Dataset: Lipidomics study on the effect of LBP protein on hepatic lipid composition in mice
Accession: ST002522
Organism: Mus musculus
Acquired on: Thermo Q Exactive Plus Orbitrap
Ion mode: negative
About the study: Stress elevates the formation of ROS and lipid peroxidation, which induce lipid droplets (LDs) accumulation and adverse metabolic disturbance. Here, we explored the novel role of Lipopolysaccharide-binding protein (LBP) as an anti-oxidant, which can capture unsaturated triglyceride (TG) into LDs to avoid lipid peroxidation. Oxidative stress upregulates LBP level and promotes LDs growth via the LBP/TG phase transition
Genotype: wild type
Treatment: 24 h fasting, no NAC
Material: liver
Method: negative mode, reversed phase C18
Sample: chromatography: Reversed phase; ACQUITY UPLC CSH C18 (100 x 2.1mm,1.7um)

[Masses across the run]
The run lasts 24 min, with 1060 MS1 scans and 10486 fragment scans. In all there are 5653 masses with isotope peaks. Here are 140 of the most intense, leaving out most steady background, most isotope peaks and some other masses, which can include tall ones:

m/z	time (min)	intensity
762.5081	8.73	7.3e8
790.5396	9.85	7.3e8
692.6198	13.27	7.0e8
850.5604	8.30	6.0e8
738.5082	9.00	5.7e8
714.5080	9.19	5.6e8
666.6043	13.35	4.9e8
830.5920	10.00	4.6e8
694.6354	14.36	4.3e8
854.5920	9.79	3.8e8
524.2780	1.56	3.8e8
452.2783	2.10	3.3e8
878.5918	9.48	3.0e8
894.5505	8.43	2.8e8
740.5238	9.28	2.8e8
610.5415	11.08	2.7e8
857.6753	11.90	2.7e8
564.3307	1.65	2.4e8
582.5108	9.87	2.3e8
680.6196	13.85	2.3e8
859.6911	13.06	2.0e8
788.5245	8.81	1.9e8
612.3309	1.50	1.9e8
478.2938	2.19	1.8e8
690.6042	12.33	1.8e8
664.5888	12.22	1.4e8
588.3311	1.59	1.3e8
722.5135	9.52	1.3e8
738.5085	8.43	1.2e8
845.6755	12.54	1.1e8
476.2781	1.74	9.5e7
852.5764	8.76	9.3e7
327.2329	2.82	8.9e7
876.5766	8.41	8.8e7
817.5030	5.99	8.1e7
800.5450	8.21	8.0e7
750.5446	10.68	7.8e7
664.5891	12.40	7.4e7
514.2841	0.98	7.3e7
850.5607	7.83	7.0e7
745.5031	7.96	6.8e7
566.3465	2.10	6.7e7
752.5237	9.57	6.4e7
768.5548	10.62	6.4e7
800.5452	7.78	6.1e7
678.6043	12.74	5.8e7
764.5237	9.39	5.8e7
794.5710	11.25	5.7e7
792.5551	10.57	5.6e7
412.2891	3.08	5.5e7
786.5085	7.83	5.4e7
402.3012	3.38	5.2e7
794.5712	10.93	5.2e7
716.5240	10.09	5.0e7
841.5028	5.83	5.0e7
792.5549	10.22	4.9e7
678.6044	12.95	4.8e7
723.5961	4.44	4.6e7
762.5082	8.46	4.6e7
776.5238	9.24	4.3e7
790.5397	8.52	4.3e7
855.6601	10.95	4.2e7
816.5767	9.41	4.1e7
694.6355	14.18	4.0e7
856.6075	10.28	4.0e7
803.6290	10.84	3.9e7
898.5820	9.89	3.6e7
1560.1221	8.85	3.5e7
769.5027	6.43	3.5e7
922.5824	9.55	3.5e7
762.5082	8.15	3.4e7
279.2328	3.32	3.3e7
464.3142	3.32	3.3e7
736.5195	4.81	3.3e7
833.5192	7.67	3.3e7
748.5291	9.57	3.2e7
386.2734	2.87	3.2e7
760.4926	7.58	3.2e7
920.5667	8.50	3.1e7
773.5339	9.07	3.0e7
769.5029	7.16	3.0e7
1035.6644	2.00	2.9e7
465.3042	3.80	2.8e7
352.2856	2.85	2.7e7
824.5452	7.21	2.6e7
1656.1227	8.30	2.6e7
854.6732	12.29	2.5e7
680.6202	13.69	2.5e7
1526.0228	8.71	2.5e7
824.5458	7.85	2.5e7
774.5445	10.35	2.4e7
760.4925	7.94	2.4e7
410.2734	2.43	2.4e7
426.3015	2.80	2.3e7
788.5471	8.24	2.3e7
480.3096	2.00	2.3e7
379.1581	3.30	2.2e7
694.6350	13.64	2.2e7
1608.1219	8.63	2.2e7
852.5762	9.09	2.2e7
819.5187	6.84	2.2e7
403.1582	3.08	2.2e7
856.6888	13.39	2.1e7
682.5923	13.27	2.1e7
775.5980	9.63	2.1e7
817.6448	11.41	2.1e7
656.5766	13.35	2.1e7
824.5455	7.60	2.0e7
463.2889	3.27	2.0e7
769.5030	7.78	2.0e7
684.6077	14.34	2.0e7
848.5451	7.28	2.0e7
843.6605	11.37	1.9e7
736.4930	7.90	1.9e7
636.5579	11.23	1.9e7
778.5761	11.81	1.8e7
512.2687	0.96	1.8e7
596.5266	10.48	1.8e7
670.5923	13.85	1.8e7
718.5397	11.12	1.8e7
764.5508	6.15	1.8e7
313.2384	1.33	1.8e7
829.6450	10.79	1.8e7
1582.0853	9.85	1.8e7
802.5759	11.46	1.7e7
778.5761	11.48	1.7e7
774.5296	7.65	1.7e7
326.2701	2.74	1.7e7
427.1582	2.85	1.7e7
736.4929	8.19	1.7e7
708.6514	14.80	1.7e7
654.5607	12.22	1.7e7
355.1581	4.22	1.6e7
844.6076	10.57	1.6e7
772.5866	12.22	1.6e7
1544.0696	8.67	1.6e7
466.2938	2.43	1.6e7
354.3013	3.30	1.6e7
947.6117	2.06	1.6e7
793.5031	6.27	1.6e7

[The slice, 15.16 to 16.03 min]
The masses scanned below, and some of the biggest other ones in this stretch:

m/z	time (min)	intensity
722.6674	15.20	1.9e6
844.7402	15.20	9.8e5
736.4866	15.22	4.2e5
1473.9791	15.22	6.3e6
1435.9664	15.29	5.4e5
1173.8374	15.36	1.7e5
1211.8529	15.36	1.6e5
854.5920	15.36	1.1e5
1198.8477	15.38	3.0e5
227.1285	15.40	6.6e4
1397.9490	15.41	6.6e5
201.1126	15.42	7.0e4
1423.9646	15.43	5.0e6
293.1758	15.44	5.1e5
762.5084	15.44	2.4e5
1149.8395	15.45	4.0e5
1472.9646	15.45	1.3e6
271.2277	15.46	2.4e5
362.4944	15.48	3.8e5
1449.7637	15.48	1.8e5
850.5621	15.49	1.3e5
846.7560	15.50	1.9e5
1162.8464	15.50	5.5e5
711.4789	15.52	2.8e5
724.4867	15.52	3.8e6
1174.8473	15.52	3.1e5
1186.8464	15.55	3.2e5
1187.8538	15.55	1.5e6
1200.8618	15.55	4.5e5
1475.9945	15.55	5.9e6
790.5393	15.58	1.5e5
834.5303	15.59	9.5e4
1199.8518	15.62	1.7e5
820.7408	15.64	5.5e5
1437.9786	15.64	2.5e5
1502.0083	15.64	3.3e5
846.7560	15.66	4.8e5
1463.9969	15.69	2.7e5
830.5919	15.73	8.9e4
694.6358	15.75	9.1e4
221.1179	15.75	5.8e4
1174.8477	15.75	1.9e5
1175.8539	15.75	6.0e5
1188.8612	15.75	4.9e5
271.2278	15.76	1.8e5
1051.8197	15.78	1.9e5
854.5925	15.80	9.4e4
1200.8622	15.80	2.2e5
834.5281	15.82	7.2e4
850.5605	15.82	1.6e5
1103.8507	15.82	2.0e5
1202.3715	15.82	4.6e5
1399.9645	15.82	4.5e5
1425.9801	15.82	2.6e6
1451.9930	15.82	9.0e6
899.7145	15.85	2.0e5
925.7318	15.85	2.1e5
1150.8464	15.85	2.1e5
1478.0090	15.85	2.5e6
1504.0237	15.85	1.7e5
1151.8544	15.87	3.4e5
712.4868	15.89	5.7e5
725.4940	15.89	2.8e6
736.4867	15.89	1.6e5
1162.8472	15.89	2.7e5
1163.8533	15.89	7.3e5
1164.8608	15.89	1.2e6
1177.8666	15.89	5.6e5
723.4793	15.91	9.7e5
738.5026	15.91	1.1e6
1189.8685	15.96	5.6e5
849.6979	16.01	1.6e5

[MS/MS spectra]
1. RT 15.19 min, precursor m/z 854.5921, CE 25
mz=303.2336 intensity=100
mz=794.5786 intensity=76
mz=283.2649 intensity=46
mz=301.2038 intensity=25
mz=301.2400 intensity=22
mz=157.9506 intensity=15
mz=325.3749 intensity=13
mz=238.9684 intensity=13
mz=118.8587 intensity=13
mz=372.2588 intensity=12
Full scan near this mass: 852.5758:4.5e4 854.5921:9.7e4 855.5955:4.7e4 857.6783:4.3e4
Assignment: [M+HCOO]- of PC 38:4, C46H84NO8P. Confidence 0.93.
Assigned peaks:
- 283.2649 C18H35O2-
- 301.2038 C19H27NO2-•
- 301.2400 C20H31NO-•
- 303.2336 C20H31O2-

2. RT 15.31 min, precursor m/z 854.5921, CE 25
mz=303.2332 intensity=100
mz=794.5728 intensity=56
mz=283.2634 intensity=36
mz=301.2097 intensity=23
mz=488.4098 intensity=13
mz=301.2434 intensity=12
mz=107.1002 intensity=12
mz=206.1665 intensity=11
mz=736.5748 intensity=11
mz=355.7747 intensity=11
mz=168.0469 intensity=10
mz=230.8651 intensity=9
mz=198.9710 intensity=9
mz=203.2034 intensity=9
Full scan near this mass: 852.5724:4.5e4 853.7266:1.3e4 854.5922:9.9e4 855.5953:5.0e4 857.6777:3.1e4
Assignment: PC 18:0_20:4, C46H84NO8P, [M+HCOO]-; phosphatidylcholine by its class-specific fragments.
Assigned peaks:
- 206.1665 C14H22O-•
- 283.2634 C18H35O2-
- 303.2332 C20H31O2-
- 488.4098 C31H54NO3-

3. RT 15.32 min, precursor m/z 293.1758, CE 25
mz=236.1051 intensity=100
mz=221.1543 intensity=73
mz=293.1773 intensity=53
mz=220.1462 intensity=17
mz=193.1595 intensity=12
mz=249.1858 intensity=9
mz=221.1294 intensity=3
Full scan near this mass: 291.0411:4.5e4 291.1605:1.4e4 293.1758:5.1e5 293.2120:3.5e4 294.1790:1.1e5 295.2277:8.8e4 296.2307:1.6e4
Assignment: Ion formula C17H25O4-; adduct and structure open. Confidence 1.00.
Assigned peaks:
- 193.1595 C13H21O-
- 220.1462 C14H20O2-•
- 221.1543 C14H21O2- (loss of C3H4O2)
- 236.1051 C13H16O4-•
- 249.1858 C16H25O2- (loss of CO2)
- 293.1773 precursor

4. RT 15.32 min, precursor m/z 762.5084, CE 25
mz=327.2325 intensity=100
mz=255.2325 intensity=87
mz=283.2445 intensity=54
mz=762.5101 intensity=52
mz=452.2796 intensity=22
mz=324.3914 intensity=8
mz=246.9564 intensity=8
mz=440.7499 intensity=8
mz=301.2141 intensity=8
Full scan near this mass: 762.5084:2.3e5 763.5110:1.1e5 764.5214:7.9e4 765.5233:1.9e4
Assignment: C43H73NO8P-; most likely C43H74NO8P as [M-H]-. No structure assigned. Confidence 1.00. Likely class: Glycerophospholipids.
Assigned peaks:
- 255.2325 C16H31O2-
- 327.2325 C22H31O2-
- 452.2796 C28H38NO4-
- 762.5101 precursor

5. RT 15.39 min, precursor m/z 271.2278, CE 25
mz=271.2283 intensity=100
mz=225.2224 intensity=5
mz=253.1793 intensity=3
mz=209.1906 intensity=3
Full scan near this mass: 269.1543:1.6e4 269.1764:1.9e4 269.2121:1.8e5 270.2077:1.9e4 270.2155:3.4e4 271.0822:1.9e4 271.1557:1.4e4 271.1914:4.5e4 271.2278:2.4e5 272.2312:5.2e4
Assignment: Ion formula C16H31O3-; adduct and structure open. Confidence 0.99. Likely class: Fatty Acyls.
Assigned peaks:
- 209.1906 C14H25O- (loss of C2H6O2)
- 225.2224 C15H29O- (loss of CH2O2)
- 271.2283 precursor

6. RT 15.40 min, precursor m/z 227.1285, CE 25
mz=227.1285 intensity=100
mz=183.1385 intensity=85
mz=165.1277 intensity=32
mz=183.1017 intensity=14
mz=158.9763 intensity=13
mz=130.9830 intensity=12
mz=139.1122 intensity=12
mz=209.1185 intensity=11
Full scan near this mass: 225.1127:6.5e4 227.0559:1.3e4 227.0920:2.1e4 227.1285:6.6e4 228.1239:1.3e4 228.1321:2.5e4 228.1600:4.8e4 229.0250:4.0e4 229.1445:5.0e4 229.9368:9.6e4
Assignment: FA 12:2;O2, C12H20O4, [M-H]- (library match). Class: fatty acid.
Assigned peaks:
- 165.1277 C11H17O- (loss of CH2O3)
- 183.1385 C11H19O2- (loss of CO2)
- 209.1185 C12H17O3- (loss of H2O)
- 227.1285 precursor

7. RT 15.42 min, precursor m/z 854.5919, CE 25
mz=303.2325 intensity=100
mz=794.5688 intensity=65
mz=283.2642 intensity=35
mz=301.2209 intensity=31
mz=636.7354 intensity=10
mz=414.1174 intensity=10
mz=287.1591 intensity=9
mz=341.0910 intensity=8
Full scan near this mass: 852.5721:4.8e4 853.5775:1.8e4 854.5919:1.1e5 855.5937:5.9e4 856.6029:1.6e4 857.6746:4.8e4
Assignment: PC 18:0_20:4, C46H84NO8P, [M+HCOO]-; phosphatidylcholine by its class-specific fragments. Chain lengths come from the fragments; sn-positions and double-bond positions are open.
Assigned peaks:
- 283.2642 C18H35O2-
- 303.2325 C20H31O2-
- 794.5688 C45H81NO8P- (loss of C2H4O2)

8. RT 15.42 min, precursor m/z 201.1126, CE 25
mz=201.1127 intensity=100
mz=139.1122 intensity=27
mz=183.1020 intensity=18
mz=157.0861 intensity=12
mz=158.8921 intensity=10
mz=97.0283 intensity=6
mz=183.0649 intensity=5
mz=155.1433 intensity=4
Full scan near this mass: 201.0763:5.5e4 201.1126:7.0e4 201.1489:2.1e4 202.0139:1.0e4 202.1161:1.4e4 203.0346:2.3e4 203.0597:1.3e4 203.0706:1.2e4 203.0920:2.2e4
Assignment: Ion formula C10H17O4-; adduct and structure open. Confidence 0.92. Likely class: Fatty Acyls.
Assigned peaks:
- 139.1122 C9H15O- (loss of CH2O3)
- 157.0861 C8H13O3- (loss of C2H4O)
- 183.1020 C10H15O3- (loss of H2O)
- 201.1127 precursor

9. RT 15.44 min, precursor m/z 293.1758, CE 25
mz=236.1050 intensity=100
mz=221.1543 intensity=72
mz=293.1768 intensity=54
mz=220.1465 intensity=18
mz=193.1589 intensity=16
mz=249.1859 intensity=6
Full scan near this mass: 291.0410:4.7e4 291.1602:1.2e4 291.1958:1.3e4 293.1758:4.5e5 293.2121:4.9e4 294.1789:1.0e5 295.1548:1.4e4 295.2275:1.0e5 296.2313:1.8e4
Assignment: Ion formula C17H25O4-; adduct and structure open. Confidence 1.00.
Assigned peaks:
- 193.1589 C13H21O-
- 220.1465 C14H20O2-•
- 221.1543 C14H21O2- (loss of C3H4O2)
- 236.1050 C13H16O4-•
- 249.1859 C16H25O2- (loss of CO2)
- 293.1768 precursor

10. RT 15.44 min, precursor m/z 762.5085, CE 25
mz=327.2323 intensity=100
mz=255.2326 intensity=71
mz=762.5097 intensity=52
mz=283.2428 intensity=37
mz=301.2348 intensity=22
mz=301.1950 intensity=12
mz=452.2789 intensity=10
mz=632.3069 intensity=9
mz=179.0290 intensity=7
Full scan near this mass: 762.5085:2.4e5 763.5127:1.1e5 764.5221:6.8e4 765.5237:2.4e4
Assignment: C43H73NO8P-; most likely C43H74NO8P as [M-H]-. No structure assigned. Confidence 0.98. Likely class: Glycerophospholipids.
Assigned peaks:
- 255.2326 C16H31O2-
- 283.2428 C21H31-
- 301.1950 C23H25-
- 327.2323 C22H31O2-
- 762.5097 precursor

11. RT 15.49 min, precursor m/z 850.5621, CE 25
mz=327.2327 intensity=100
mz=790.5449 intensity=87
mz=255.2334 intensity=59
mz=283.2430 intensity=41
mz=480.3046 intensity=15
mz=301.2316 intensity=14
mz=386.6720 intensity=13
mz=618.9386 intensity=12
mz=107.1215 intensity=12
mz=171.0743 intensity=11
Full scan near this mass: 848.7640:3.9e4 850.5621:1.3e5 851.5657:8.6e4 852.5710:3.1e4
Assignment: [M+HCOO]- of PC 38:6, C46H80NO8P. Confidence 0.97.
Assigned peaks:
- 255.2334 C16H31O2-
- 283.2430 C21H31-
- 327.2327 C22H31O2-

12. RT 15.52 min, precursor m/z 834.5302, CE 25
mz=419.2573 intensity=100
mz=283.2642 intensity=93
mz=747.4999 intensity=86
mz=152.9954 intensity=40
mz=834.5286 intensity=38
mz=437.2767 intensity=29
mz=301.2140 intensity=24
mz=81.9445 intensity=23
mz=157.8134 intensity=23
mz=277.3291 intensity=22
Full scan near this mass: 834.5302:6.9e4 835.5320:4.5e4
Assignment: Ion formula C46H77NO10P-; adduct and structure open. Confidence 1.00. Likely class: Glycerophospholipids.
Assigned peaks:
- 152.9954 C3H6O5P-
- 283.2642 C18H35O2-
- 419.2573 C21H40O6P-
- 437.2767 C24H39NO6-•
- 834.5286 precursor

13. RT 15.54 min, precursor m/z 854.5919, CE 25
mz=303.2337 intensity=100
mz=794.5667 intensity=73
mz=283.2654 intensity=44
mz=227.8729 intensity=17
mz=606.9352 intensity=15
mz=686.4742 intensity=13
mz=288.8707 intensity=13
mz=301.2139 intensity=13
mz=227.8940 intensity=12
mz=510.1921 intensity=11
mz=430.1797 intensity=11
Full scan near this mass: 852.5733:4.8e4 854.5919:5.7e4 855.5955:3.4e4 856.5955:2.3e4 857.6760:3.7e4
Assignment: [M+HCOO]- of PC 18:0_20:4, C46H84NO8P (rule-based lipid annotation).
Assigned peaks:
- 686.4742 C37H69NO8P-

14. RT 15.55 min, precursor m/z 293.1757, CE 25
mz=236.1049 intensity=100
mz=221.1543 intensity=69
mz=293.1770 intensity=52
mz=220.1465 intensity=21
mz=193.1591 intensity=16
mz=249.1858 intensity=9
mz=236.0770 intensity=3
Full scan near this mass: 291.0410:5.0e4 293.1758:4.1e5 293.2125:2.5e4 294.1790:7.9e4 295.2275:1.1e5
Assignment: Ion formula C17H25O4-; adduct and structure open. Confidence 1.00.
Assigned peaks:
- 193.1591 C13H21O-
- 220.1465 C14H20O2-•
- 221.1543 C14H21O2- (loss of C3H4O2)
- 236.1049 C13H16O4-•
- 249.1858 C16H25O2- (loss of CO2)
- 293.1770 precursor

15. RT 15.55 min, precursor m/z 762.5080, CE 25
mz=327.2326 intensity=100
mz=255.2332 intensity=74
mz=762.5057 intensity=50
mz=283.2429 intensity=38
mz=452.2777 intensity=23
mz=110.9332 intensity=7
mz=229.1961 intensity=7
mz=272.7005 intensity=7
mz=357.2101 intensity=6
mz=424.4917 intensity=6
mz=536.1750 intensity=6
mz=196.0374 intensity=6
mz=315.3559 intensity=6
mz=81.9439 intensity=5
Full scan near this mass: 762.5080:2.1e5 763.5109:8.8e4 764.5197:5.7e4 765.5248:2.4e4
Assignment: Level 3: PE 16:0_22:6 | C43H74NO8P | [M-H]-.
Assigned peaks:
- 196.0374 C5H11NO5P-
- 229.1961 C17H25-
- 255.2332 C16H31O2-
- 283.2429 C21H31-
- 327.2326 C22H31O2-
- 452.2777 C21H43NO7P-
- 762.5057 precursor

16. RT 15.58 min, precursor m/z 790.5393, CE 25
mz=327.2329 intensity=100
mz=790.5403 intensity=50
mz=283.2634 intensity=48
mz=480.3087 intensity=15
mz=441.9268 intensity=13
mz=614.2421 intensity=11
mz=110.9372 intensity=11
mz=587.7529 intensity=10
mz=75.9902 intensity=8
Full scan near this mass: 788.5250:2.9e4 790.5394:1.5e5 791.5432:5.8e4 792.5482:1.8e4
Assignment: C45H77NO8P-; most likely C45H78NO8P as [M-H]-. No structure assigned. Confidence 0.95.
Assigned peaks:
- 283.2634 C18H35O2-
- 327.2329 C22H31O2-
- 480.3087 C23H47NO7P-
- 790.5403 precursor

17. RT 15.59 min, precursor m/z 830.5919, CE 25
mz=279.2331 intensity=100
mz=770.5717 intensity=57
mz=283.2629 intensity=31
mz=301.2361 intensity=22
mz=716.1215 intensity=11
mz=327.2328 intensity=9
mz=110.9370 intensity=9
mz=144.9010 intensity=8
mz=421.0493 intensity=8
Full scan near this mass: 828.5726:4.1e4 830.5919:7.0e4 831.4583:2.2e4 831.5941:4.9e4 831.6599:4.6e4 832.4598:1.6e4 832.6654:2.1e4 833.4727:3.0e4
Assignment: [M+HCOO]- of PC 18:0_18:2, C44H84NO8P (rule-based lipid annotation). Double-bond positions are not determined.
Assigned peaks:
- 279.2331 C18H31O2-
- 327.2328 C22H31O2-
- 770.5717 C43H81NO8P- (loss of C2H4O2)

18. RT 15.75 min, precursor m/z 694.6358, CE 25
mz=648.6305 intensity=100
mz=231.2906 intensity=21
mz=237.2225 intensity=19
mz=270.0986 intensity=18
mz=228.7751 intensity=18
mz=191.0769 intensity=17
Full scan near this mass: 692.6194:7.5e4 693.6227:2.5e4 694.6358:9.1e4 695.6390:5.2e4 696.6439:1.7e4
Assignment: Ion formula C43H84NO5-; adduct and structure open. Confidence 0.98. Likely class: Sphingolipids.
Assigned peaks:
- 237.2225 C16H29O-
- 648.6305 C42H82NO3- (loss of CH2O2)

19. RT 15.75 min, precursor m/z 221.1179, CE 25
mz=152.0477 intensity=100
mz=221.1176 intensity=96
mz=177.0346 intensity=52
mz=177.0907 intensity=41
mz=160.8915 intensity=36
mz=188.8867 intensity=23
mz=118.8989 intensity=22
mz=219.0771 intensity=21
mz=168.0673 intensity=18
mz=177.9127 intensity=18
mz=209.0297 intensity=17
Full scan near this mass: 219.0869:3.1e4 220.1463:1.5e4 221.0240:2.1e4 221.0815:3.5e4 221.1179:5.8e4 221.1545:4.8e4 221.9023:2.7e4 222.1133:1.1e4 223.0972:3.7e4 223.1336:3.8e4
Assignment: Best ion formula, uncertain: C13H17O3-. The spectrum may be mixed.

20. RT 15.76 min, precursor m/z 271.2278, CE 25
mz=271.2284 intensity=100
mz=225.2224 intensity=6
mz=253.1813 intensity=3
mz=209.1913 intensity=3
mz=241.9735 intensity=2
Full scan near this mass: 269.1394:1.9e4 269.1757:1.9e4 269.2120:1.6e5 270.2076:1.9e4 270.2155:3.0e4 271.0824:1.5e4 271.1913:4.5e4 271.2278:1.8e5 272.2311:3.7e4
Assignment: Ion formula C16H31O3-; adduct and structure open. Confidence 1.00. Likely class: Fatty Acyls.
Assigned peaks:
- 209.1913 C14H25O- (loss of C2H6O2)
- 225.2224 C15H29O- (loss of CH2O2)
- 271.2284 precursor

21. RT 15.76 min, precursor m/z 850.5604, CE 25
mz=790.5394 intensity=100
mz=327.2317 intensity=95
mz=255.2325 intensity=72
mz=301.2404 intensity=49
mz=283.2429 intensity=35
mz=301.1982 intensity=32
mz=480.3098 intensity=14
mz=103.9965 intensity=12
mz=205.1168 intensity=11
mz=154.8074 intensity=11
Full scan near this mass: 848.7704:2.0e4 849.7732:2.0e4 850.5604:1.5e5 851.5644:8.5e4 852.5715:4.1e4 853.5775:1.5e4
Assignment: Level 3: PC 16:0_22:6 | C46H80NO8P | [M+HCOO]-.
Assigned peaks:
- 255.2325 C16H31O2-
- 283.2429 C21H31-
- 301.2404 C20H31NO-•
- 327.2317 C22H31O2-
- 480.3098 C23H47NO7P-
- 790.5394 C45H77NO8P- (loss of C2H4O2)

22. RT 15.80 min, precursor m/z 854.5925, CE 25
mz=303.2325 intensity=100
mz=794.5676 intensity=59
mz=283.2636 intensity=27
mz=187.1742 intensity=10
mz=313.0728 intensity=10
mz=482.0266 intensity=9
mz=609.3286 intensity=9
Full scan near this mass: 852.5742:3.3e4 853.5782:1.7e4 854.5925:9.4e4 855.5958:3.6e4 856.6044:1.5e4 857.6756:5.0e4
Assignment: The fragments point to phosphatidylcholine: PC 18:0_20:4, C46H84NO8P, [M+HCOO]-.
Assigned peaks:
- 283.2636 C18H35O2-
- 303.2325 C20H31O2-
- 794.5676 C45H81NO8P- (loss of C2H4O2)

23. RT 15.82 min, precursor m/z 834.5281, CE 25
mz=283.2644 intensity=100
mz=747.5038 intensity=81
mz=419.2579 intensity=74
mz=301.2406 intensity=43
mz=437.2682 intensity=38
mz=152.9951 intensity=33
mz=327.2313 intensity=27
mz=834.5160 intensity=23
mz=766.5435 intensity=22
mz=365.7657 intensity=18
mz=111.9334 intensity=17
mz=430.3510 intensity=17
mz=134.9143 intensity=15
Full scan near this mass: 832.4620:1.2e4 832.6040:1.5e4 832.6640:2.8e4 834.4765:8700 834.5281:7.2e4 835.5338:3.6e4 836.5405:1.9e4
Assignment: Ion formula C46H77NO10P-; adduct and structure open. Confidence 1.00. Likely class: Glycerophospholipids.
Assigned peaks:
- 152.9951 C3H6O5P-
- 283.2644 C18H35O2-
- 301.2406 C20H31NO-•
- 327.2313 C15H36O5P-
- 419.2579 C28H35O3-

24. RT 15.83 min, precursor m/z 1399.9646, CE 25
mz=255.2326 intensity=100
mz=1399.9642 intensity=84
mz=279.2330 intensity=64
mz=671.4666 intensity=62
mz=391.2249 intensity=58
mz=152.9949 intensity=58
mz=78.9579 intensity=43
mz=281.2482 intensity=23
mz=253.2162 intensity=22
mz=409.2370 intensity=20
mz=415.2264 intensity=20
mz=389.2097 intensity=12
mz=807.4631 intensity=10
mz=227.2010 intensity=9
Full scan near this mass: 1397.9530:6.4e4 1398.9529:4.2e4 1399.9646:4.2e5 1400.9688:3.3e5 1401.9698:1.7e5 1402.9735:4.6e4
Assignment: Tentatively the lipid CL 68:4 (C77H142O17P2, [M-H]-). Confidence 0.57.
Assigned peaks:
- 152.9949 C3H6O5P-
- 227.2010 C14H27O2-
- 253.2162 C16H29O2-
- 255.2326 C16H31O2-
- 279.2330 C18H31O2-
- 281.2482 C18H33O2-
- 389.2097 C19H34O6P-
- 391.2249 C19H36O6P-
- 409.2370 C26H33O4-
- 415.2264 C28H31O3-
- 1399.9642 precursor

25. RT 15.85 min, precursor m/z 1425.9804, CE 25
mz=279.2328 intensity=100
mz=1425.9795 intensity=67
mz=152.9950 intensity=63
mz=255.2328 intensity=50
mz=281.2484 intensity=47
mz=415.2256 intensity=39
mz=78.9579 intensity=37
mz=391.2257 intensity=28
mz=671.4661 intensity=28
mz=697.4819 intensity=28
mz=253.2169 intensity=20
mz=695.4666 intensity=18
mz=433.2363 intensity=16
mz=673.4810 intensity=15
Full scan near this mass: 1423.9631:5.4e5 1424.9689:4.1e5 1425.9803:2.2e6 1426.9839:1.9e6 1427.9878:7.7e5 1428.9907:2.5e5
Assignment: Best ion formula, uncertain: C79H143O17P2-. Confidence 0.69. Likely class: Glycerophospholipids.
Assigned peaks:
- 152.9950 C3H6O5P-
- 253.2169 C16H29O2-
- 255.2328 C16H31O2-
- 279.2328 C18H31O2-
- 281.2484 C18H33O2-
- 391.2257 C19H36O6P-
- 415.2256 C21H36O6P-
- 433.2363 C21H38O7P-
- 1425.9795 precursor

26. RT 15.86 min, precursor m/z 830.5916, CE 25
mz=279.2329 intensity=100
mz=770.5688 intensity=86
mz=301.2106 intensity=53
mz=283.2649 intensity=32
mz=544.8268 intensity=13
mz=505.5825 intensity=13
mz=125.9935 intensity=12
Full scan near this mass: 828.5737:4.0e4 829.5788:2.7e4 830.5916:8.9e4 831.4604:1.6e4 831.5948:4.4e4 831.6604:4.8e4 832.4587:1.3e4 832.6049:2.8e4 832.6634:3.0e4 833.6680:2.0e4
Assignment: PC 18:0_18:2, C44H84NO8P, [M+HCOO]-; phosphatidylcholine by its class-specific fragments.
Assigned peaks:
- 279.2329 C18H31O2-
- 283.2649 C18H35O2-
- 770.5688 C43H81NO8P- (loss of C2H4O2)

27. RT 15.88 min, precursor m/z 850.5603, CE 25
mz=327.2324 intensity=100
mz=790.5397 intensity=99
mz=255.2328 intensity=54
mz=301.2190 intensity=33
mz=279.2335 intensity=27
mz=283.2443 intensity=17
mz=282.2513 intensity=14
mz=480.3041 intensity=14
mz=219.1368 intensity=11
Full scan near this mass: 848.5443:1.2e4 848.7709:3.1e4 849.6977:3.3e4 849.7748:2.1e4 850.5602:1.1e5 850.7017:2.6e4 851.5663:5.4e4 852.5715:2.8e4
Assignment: The fragments point to phosphatidylcholine: PC 16:0_22:6, C46H80NO8P, [M+HCOO]-. Double-bond positions are not determined.
Assigned peaks:
- 255.2328 C16H31O2-
- 279.2335 C18H31O2-
- 327.2324 C22H31O2-
- 790.5397 C45H77NO8P- (loss of C2H4O2)

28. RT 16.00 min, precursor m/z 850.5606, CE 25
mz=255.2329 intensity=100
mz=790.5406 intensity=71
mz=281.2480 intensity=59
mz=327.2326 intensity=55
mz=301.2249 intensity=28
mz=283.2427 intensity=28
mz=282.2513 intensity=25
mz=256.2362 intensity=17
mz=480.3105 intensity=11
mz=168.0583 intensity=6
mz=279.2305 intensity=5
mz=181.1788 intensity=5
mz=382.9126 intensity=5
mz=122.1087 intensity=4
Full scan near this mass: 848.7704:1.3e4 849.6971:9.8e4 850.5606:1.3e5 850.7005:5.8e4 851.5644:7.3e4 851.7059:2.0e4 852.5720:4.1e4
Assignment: Lipid: PC 16:0_22:6 (C46H80NO8P, [M+HCOO]-).
Assigned peaks:
- 255.2329 C16H31O2-
- 281.2480 C18H33O2-
- 283.2427 C21H31-
- 327.2326 C22H31O2-
- 790.5406 C45H77NO8P- (loss of C2H4O2)

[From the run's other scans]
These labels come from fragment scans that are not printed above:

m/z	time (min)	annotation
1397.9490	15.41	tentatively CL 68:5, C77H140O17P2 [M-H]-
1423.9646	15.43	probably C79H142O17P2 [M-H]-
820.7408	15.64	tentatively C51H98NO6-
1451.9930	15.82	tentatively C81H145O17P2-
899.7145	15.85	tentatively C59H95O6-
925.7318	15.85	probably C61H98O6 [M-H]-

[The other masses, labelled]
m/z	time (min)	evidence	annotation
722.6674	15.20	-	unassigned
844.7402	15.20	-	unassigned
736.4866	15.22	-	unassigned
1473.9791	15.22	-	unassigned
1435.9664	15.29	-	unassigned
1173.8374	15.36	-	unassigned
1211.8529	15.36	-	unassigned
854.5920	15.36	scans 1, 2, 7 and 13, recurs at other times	PC 38:4, C46H84NO8P [M+HCOO]- (perhaps background, or a peak's tail)
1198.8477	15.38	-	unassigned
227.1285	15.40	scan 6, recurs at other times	putatively FA 12:2;O2, C12H20O4 [M-H]- (perhaps background, or a peak's tail)
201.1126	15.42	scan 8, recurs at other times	C10H17O4- (perhaps background, or a peak's tail)
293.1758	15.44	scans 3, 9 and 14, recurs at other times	C17H25O4- (perhaps background, or a peak's tail)
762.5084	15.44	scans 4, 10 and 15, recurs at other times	PE 16:0_22:6, C43H74NO8P [M-H]- (perhaps background, or a peak's tail)
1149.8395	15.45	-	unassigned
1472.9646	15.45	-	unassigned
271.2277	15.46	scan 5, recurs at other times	C16H31O3- (perhaps background, or a peak's tail)
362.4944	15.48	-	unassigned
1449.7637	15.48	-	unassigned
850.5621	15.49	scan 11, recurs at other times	PC 38:6, C46H80NO8P [M+HCOO]- (perhaps background, or a peak's tail)
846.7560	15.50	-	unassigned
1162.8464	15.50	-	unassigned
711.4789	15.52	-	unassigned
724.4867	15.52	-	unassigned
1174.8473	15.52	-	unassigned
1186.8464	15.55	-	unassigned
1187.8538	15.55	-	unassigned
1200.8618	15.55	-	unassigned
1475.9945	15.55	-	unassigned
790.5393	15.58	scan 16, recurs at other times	probably C45H78NO8P [M-H]- (perhaps background, or a peak's tail)
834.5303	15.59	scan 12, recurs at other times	C46H77NO10P- (perhaps background, or a peak's tail)
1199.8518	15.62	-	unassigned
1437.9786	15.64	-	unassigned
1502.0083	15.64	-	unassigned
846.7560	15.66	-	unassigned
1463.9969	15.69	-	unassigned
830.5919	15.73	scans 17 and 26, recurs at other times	PC 18:0_18:2, C44H84NO8P [M+HCOO]- (perhaps background, or a peak's tail)
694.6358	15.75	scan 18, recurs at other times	C43H84NO5- (perhaps background, or a peak's tail)
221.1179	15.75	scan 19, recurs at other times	tentatively C13H17O3- (the spectrum may be mixed) (perhaps background, or a peak's tail)
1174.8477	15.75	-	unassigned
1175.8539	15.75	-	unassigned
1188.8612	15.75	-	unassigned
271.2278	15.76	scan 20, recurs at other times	C16H31O3- (perhaps background, or a peak's tail)
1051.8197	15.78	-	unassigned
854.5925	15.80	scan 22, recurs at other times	PC 18:0_20:4, C46H84NO8P [M+HCOO]- (perhaps background, or a peak's tail)
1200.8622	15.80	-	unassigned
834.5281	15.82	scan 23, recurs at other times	C46H77NO10P- (perhaps background, or a peak's tail)
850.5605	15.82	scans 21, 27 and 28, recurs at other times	PC 16:0_22:6, C46H80NO8P [M+HCOO]- (perhaps background, or a peak's tail)
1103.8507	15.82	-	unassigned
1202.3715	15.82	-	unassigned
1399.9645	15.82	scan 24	tentatively CL 68:4, C77H142O17P2 [M-H]-
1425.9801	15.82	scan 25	tentatively C79H143O17P2-
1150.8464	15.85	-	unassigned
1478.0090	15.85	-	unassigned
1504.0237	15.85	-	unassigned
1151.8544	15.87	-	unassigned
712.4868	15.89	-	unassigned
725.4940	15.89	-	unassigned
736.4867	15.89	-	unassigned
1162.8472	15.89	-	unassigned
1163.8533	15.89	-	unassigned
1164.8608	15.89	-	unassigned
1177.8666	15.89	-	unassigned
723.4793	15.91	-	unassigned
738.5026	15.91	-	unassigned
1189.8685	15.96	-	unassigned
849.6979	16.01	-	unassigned